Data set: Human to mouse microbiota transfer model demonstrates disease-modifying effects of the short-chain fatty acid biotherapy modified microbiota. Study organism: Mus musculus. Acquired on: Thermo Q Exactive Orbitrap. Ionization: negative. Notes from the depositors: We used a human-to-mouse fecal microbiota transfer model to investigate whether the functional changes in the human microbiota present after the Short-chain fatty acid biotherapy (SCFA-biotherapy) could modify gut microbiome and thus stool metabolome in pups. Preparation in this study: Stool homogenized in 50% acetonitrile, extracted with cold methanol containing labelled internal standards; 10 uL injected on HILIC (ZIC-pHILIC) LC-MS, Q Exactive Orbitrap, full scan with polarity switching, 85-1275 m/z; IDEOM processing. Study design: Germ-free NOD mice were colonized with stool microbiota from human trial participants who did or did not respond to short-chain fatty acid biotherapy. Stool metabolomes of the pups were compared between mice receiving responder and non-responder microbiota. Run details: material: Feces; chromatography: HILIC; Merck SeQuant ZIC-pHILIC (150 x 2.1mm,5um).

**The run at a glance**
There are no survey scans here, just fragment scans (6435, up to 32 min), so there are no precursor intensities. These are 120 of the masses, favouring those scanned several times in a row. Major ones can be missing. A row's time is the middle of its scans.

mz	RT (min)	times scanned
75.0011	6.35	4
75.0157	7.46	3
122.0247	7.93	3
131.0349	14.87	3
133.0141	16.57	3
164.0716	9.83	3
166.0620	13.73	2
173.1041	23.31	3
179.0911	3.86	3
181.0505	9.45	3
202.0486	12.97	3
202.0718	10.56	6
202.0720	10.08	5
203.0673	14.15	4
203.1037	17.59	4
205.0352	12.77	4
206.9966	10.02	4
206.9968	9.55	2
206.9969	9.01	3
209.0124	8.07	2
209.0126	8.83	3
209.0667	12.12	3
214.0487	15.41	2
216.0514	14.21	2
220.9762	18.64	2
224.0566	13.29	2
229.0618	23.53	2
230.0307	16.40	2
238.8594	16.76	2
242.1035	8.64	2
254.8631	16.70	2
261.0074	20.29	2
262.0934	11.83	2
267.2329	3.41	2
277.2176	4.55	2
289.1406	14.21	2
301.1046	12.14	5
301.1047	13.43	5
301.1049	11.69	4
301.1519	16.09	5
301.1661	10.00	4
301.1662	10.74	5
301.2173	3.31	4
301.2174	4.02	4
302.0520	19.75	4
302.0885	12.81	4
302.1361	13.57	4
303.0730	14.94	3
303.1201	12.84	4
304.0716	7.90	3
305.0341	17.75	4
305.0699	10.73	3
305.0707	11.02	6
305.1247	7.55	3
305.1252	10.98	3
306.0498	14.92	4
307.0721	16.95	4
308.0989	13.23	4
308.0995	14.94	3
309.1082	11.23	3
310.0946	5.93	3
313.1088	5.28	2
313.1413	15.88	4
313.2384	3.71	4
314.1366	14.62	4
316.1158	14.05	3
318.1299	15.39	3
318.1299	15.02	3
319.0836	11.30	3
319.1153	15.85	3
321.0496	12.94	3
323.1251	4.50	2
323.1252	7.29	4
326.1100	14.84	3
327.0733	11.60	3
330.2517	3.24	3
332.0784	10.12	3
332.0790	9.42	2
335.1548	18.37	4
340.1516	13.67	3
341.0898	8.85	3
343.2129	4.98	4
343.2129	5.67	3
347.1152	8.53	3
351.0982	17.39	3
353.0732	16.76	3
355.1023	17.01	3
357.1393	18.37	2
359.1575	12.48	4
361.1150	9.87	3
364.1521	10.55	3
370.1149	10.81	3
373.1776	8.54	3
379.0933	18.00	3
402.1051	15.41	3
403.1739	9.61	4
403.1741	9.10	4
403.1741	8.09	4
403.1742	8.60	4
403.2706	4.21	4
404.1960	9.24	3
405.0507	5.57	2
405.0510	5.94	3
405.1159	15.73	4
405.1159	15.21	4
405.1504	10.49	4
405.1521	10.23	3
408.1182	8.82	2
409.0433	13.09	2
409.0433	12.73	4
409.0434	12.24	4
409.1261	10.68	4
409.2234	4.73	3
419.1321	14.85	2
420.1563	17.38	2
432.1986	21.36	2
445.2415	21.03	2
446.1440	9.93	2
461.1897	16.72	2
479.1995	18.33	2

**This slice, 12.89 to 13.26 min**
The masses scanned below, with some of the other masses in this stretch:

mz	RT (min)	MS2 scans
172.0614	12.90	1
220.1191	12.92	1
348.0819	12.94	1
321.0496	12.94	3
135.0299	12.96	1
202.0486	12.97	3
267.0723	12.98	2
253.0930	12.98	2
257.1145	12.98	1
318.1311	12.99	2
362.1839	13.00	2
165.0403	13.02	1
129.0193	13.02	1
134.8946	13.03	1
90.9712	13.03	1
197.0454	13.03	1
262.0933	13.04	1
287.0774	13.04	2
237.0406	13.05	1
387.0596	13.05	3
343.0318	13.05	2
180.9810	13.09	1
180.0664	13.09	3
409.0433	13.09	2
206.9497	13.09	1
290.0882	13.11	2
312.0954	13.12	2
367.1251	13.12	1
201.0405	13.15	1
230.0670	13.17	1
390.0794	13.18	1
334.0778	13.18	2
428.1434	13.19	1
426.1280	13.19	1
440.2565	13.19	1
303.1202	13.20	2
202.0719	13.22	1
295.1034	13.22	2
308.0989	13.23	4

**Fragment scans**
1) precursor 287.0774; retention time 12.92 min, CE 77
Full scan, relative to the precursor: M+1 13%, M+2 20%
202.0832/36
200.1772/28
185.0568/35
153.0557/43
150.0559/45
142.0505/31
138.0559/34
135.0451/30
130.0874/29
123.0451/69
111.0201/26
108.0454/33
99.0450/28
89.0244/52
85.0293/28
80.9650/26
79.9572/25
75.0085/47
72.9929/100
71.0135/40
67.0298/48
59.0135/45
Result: C12H15O8-; most likely C12H16O8 as [M-H]-. No structure assigned. (p = 0.76).
Annotated peaks: 153.0557 = C8H9O3- | 135.0451 = C8H7O2- | 123.0451 = C7H7O2- | 99.0450 = C5H7O2- | 89.0244 = C3H5O3- | 85.0293 = C4H5O2- | 75.0085 = C2H3O3- | 72.9929 = C2HO3- | 71.0135 = C3H3O2- | 59.0135 = C2H3O2-

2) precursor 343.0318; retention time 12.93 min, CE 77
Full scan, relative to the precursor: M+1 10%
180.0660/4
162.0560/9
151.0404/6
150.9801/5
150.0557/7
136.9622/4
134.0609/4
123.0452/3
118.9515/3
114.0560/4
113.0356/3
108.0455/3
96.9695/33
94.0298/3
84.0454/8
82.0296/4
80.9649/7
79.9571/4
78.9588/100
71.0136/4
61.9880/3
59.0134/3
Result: [M+Na-2H]- of C10H15N2O8P; best candidate, uncertain: Thymidine 5'-monophosphate, Cc1cn(C2CC(O)C(COP(=O)(O)O)O2)c(=O)nc1O. Another ion of the same compound would help confirm this. (p = 0.58).
Annotated peaks: 162.0560 = C9H8NO2- | 150.9801 = C3H4O5P- | 150.0557 = C8H8NO2- | 114.0560 = C5H8NO2- | 96.9695 = H2O4P- | 84.0454 = C4H6NO- | 78.9588 = O3P- | 71.0136 = C3H3O2-

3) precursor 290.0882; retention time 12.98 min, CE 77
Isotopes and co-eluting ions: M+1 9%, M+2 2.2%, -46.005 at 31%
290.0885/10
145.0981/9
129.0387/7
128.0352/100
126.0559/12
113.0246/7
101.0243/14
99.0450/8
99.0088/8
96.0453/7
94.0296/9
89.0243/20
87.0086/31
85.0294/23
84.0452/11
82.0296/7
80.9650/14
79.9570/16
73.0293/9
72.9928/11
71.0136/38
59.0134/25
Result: Ion formula C11H16NO8-; adduct and structure open. (p = 0.97).
Annotated peaks: 290.0885 = C11H16NO8- precursor | 128.0352 = C5H6NO3- | 126.0559 = C6H8NO2- | 113.0246 = C5H5O3- | 101.0243 = C4H5O3- | 99.0450 = C5H7O2- | 99.0088 = C4H3O3- | 96.0453 = C5H6NO- | 94.0296 = C5H4NO- | 89.0243 = C3H5O3- | 87.0086 = C3H3O3- | 85.0294 = C4H5O2- | 84.0452 = C4H6NO- | 82.0296 = C4H4NO- | 73.0293 = C3H5O2- | 72.9928 = C2HO3- | 71.0136 = C3H3O2- | 59.0134 = C2H3O2-

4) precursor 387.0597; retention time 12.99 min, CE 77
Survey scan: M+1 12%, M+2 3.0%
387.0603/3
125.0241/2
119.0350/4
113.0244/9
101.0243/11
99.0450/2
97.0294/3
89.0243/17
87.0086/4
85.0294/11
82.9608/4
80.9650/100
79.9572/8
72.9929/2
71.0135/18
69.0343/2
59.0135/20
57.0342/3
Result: C12H19O12S-; most likely C12H20O12S as [M-H]-. No structure assigned. (p = 0.88).
Annotated peaks: 387.0603 = C12H19O12S- precursor | 113.0244 = C5H5O3- | 101.0243 = C4H5O3- | 89.0243 = C3H5O3- | 85.0294 = C4H5O2- | 80.9650 = HO3S- | 71.0135 = C3H3O2- | 59.0135 = C2H3O2-

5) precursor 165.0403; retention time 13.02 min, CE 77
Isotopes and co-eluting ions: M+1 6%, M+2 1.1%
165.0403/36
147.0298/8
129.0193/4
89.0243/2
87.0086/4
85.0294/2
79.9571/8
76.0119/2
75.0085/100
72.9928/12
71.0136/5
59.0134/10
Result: [M-H]- of C5H10O6, probably Xylonic acid, O=C(O)C(O)C(O)C(O)CO. (p = 0.79).
Annotated peaks: 165.0403 = C5H9O6- precursor | 147.0298 = C5H7O5- loss of H2O | 75.0085 = C2H3O3- loss of C3H6O3 | 72.9928 = C2HO3- loss of C3H8O3 | 71.0136 = C3H3O2- loss of C2H6O4 | 59.0134 = C2H3O2- acetate or sugar cross-ring ion
Candidates for C5H10O6 [M-H]-, with the chance of each: Xylonic acid, O=C(O)C(O)C(O)C(O)CO 0.79 | not listed 0.21

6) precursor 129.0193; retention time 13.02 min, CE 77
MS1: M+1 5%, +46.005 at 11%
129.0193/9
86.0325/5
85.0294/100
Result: Ion formula C5H5O4-; adduct and structure open. (p = 1.00).
Annotated peaks: 129.0193 = C5H5O4- precursor | 85.0294 = C4H5O2- loss of CO2

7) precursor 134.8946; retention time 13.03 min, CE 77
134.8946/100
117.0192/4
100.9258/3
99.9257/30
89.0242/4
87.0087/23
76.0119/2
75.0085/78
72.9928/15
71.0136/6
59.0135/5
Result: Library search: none. No formula scored well. The spectrum may be mixed.

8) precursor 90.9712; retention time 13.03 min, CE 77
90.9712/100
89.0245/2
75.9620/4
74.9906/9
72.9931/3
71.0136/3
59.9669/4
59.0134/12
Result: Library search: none. No formula scored well.

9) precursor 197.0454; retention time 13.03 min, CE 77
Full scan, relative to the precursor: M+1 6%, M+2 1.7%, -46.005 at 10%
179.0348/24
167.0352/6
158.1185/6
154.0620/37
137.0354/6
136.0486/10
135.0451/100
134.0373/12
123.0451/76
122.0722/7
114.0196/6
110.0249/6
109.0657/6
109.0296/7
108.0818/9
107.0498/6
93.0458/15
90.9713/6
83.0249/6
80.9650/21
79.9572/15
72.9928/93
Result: [M-H]- of C9H10O5. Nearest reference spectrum Salvianic acid A, O=C(O)C(O)Cc1ccc(O)c(O)c1; the fit is partial, so an isomer is as likely.
Annotated peaks: 179.0348 = C9H7O4- loss of H2O | 135.0451 = C8H7O2- loss of CH2O3 | 134.0373 = C8H6O2-• | 123.0451 = C7H7O2- loss of C2H2O3 | 109.0296 = C6H5O2- loss of C3H4O3 | 107.0498 = C7H7O- loss of C2H2O4 | 72.9928 = C2HO3-

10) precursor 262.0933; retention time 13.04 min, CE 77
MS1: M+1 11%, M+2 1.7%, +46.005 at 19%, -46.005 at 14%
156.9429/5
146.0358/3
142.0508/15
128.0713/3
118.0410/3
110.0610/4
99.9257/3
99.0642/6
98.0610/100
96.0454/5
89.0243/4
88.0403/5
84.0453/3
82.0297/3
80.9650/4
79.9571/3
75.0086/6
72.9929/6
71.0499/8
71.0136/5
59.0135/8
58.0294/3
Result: Ion formula C10H16NO7-; adduct and structure open. (p = 1.00).
Annotated peaks: 142.0508 = C6H8NO3- | 110.0610 = C6H8NO- | 98.0610 = C5H8NO- | 96.0454 = C5H6NO- | 88.0403 = C3H6NO2- | 75.0086 = C2H3O3- | 72.9929 = C2HO3- | 71.0499 = C4H7O- | 71.0136 = C3H3O2- | 59.0135 = C2H3O2-

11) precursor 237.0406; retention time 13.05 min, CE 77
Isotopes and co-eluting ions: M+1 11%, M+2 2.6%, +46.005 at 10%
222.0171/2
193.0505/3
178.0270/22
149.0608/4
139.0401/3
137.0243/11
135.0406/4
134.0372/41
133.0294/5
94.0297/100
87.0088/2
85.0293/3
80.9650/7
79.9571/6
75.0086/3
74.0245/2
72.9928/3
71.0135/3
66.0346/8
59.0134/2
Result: Ion formula C11H9O6-; adduct and structure open. Some main peaks are unassigned, so the spectrum may be mixed.

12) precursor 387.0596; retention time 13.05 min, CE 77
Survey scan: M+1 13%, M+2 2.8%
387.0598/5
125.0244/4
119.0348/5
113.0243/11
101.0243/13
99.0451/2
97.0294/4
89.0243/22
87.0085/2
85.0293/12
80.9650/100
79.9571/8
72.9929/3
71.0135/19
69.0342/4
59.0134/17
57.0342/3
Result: C12H19O12S-; most likely C12H20O12S as [M-H]-. No structure assigned. (p = 0.88).
Annotated peaks: 387.0598 = C12H19O12S- precursor | 119.0348 = C4H7O4- | 113.0243 = C5H5O3- | 101.0243 = C4H5O3- | 89.0243 = C3H5O3- | 85.0293 = C4H5O2- | 80.9650 = HO3S- | 71.0135 = C3H3O2- | 59.0134 = C2H3O2-

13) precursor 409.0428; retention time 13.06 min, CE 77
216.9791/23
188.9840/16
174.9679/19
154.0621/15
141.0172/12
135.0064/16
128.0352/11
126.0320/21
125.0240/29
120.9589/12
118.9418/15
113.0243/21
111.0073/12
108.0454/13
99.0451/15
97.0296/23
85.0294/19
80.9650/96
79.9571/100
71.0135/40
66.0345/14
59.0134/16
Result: C12H18NaO12S-; most likely C12H20O12S as [M+Na-2H]-. No structure assigned. Another ion of the same compound would help confirm this. (p = 0.79).
Annotated peaks: 216.9791 = C5H6NaO6S- | 188.9840 = C4H6NaO5S- | 174.9679 = C3H4NaO5S- | 141.0172 = C4H6NaO4- | 135.0064 = C5H4NaO3- | 126.0320 = C6H6O3-• | 125.0240 = C6H5O3- | 113.0243 = C5H5O3- | 99.0451 = C5H7O2- | 97.0296 = C5H5O2- | 85.0294 = C4H5O2- | 80.9650 = HO3S- | 71.0135 = C3H3O2- | 59.0134 = C2H3O2-

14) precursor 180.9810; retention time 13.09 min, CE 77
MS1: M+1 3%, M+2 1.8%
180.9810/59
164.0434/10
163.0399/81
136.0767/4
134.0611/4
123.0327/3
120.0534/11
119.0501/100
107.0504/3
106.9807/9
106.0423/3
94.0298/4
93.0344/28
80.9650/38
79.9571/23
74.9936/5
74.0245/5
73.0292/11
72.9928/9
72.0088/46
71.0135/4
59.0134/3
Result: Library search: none. No formula scored well. Low-mass fragments fit 73.0292 C3H5O2-, 72.9928 C2HO3-.

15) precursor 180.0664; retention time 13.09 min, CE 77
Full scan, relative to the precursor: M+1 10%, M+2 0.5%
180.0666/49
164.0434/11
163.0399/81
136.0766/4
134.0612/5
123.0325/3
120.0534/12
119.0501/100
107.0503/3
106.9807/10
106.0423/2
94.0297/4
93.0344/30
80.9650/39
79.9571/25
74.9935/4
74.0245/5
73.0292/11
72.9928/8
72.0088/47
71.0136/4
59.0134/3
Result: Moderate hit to Tyrosine, NC(Cc1ccc(O)cc1)C(=O)O; C9H11NO3 as [M-H]-. The formula is firmer than the structure. The isomer 3-Hydroxyphenylalanine (NC(Cc1cccc(O)c1)C(=O)O) fits about as well.
Annotated peaks: 180.0666 = C9H10NO3- precursor | 163.0399 = C9H7O3- loss of NH3 | 136.0766 = C8H10NO- loss of CO2 | 134.0612 = C8H8NO- loss of CH2O2 | 119.0501 = C8H7O- loss of CH3NO2 | 107.0503 = C7H7O- loss of C2H3NO2 | 93.0344 = C6H5O- loss of C3H5NO2 | 74.0245 = C2H4NO2- | 72.0088 = C2H2NO2-

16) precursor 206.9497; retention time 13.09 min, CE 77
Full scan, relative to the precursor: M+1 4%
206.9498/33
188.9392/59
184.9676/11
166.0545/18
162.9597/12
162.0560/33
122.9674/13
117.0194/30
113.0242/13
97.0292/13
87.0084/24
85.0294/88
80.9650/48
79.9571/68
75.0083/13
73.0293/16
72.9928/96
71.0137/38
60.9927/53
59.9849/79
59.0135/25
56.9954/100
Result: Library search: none. No formula scored well. Precursor loses H2O to 188.9392, CO2 to 162.9597.

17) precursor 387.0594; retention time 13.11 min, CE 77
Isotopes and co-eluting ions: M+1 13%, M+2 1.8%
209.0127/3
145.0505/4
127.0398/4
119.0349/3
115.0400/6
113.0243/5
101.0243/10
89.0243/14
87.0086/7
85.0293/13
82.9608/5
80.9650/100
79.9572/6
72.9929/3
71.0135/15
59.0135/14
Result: C12H19O12S-; most likely C12H20O12S as [M-H]-. No structure assigned. (p = 0.87).
Annotated peaks: 115.0400 = C5H7O3- | 113.0243 = C5H5O3- | 101.0243 = C4H5O3- | 89.0243 = C3H5O3- | 87.0086 = C3H3O3- | 85.0293 = C4H5O2- | 80.9650 = HO3S- | 71.0135 = C3H3O2- | 59.0135 = C2H3O2-

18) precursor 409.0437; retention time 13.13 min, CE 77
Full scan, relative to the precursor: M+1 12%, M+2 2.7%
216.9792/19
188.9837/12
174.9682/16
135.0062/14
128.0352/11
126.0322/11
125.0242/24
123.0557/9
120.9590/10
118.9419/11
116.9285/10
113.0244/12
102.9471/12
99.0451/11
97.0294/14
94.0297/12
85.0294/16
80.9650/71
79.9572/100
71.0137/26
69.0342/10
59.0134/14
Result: Best ion formula, uncertain: C12H18NaO12S-. Another ion of the same compound would help confirm this. (p = 0.67).
Annotated peaks: 216.9792 = C5H6NaO6S- | 188.9837 = C4H6NaO5S- | 174.9682 = C3H4NaO5S- | 135.0062 = C5H4NaO3- | 126.0322 = C6H6O3-• | 125.0242 = C6H5O3- | 120.9590 = C2HO4S- | 113.0244 = C5H5O3- | 102.9471 = NaO3S- | 99.0451 = C5H7O2- | 97.0294 = C5H5O2- | 85.0294 = C4H5O2- | 80.9650 = HO3S- | 71.0137 = C3H3O2- | 69.0342 = C4H5O- | 59.0134 = C2H3O2-

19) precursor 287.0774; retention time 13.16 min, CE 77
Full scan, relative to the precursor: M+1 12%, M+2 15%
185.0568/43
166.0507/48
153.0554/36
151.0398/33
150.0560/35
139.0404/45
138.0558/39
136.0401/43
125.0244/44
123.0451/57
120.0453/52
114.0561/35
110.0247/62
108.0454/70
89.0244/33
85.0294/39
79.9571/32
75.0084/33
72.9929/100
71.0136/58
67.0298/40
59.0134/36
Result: C12H15O8-; most likely C12H16O8 as [M-H]-. No structure assigned. (p = 0.77).
Annotated peaks: 153.0554 = C8H9O3- | 151.0398 = C8H7O3- | 139.0404 = C7H7O3- | 125.0244 = C6H5O3- | 123.0451 = C7H7O2- | 89.0244 = C3H5O3- | 85.0294 = C4H5O2- | 75.0084 = C2H3O3- | 72.9929 = C2HO3- | 71.0136 = C3H3O2- | 59.0134 = C2H3O2-

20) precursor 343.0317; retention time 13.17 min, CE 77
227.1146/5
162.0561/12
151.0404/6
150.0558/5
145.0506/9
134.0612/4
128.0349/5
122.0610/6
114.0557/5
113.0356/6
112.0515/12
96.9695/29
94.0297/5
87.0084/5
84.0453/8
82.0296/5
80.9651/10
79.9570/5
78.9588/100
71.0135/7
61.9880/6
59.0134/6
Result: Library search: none. No formula scored well. Low-mass fragments fit 145.0506 C6H9O4-, 128.0349 C5H6NO3-, 122.0610 C7H8NO-, 113.0356 C4H5N2O2-, 112.0515 C4H6N3O-, 87.0084 C3H3O3-, 84.0453 C4H6NO-, 82.0296 C4H4NO-, 71.0135 C3H3O2-, 59.0134 C2H3O2-. The spectrum may be mixed.

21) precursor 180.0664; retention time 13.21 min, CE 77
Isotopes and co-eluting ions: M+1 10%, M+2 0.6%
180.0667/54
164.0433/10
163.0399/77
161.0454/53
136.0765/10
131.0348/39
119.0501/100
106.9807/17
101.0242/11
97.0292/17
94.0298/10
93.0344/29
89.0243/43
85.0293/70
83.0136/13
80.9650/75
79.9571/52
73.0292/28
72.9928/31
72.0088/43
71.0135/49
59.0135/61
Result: Ion formula C9H10NO3-; adduct and structure open. (p = 1.00).
Annotated peaks: 180.0667 = C9H10NO3- precursor | 163.0399 = C9H7O3- loss of NH3 | 136.0765 = C8H10NO- loss of CO2 | 119.0501 = C8H7O- loss of CH3NO2 | 101.0242 = C4H5O3- loss of C5H5N | 97.0292 = C5H5O2- loss of C4H5NO | 94.0298 = C5H4NO- loss of C4H6O2 | 93.0344 = C6H5O- loss of C3H5NO2 | 89.0243 = C3H5O3- loss of C6H5N | 85.0293 = C4H5O2- loss of C5H5NO | 83.0136 = C4H3O2- loss of C5H7NO | 73.0292 = C3H5O2- | 72.9928 = C2HO3- | 72.0088 = C2H2NO2- | 71.0135 = C3H3O2- | 59.0135 = C2H3O2-

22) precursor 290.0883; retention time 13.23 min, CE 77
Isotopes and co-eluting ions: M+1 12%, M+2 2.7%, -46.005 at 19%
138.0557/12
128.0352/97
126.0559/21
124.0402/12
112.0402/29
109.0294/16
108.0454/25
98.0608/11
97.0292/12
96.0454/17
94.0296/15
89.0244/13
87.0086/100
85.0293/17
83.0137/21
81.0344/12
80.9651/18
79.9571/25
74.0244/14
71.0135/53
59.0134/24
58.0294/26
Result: Ion formula C11H16NO8-; adduct and structure open. (p = 0.97).
Annotated peaks: 138.0557 = C7H8NO2- | 128.0352 = C5H6NO3- | 126.0559 = C6H8NO2- | 124.0402 = C6H6NO2- | 112.0402 = C5H6NO2- | 109.0294 = C6H5O2- | 108.0454 = C6H6NO- | 98.0608 = C5H8NO- | 97.0292 = C5H5O2- | 96.0454 = C5H6NO- | 94.0296 = C5H4NO- | 89.0244 = C3H5O3- | 87.0086 = C3H3O3- | 85.0293 = C4H5O2- | 83.0137 = C4H3O2- | 81.0344 = C5H5O- | 74.0244 = C2H4NO2- | 71.0135 = C3H3O2- | 59.0134 = C2H3O2- | 58.0294 = C2H4NO-

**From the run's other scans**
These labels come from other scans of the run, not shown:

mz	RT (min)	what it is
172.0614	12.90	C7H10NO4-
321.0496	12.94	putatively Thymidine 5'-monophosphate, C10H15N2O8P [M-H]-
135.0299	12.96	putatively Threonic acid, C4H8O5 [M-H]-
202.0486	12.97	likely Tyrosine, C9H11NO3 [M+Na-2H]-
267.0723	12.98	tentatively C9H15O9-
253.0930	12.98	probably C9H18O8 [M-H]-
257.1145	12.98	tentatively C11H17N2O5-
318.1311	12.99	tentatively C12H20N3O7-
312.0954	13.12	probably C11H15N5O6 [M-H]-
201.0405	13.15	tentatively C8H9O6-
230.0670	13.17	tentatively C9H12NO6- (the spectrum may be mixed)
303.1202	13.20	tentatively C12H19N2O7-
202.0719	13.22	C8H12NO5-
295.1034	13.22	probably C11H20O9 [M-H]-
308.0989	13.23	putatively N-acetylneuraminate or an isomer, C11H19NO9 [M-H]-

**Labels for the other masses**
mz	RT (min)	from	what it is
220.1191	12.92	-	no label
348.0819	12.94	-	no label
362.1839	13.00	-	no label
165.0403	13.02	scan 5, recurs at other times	likely Xylonic acid, C5H10O6 [M-H]- (perhaps background, or a peak's tail)
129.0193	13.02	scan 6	C5H5O4-
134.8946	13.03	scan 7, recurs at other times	no label (perhaps background, or a peak's tail)
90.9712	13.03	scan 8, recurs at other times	no label (perhaps background, or a peak's tail)
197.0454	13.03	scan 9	tentatively Salvianic acid A or an isomer, C9H10O5 [M-H]-
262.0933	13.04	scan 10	C10H16NO7-
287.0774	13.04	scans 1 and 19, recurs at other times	probably C12H16O8 [M-H]- (perhaps background, or a peak's tail)
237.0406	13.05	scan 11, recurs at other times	probably C11H9O6- (the spectrum may be mixed) (perhaps background, or a peak's tail)
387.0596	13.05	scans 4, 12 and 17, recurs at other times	probably C12H20O12S [M-H]- (perhaps background, or a peak's tail)
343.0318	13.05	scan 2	tentatively Thymidine 5'-monophosphate, C10H15N2O8P [M+Na-2H]-
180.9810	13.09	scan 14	no label
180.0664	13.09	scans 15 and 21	tentatively Tyrosine or an isomer, C9H11NO3 [M-H]-
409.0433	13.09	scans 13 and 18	probably C12H20O12S [M+Na-2H]-
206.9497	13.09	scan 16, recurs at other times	no label (perhaps background, or a peak's tail)
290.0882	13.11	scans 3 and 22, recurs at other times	C11H16NO8- (perhaps background, or a peak's tail)
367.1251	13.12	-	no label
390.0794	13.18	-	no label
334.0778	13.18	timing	probably [M+Na-2H]- of the molecule that gives 312.0954 (C11H15N5O6)
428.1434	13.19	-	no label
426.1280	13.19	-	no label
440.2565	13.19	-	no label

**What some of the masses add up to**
- At 13.12 min, 2 masses probably come from one molecule, C11H15N5O6: 312.0954 [M-H]- and 334.0778 [M+Na-2H]-.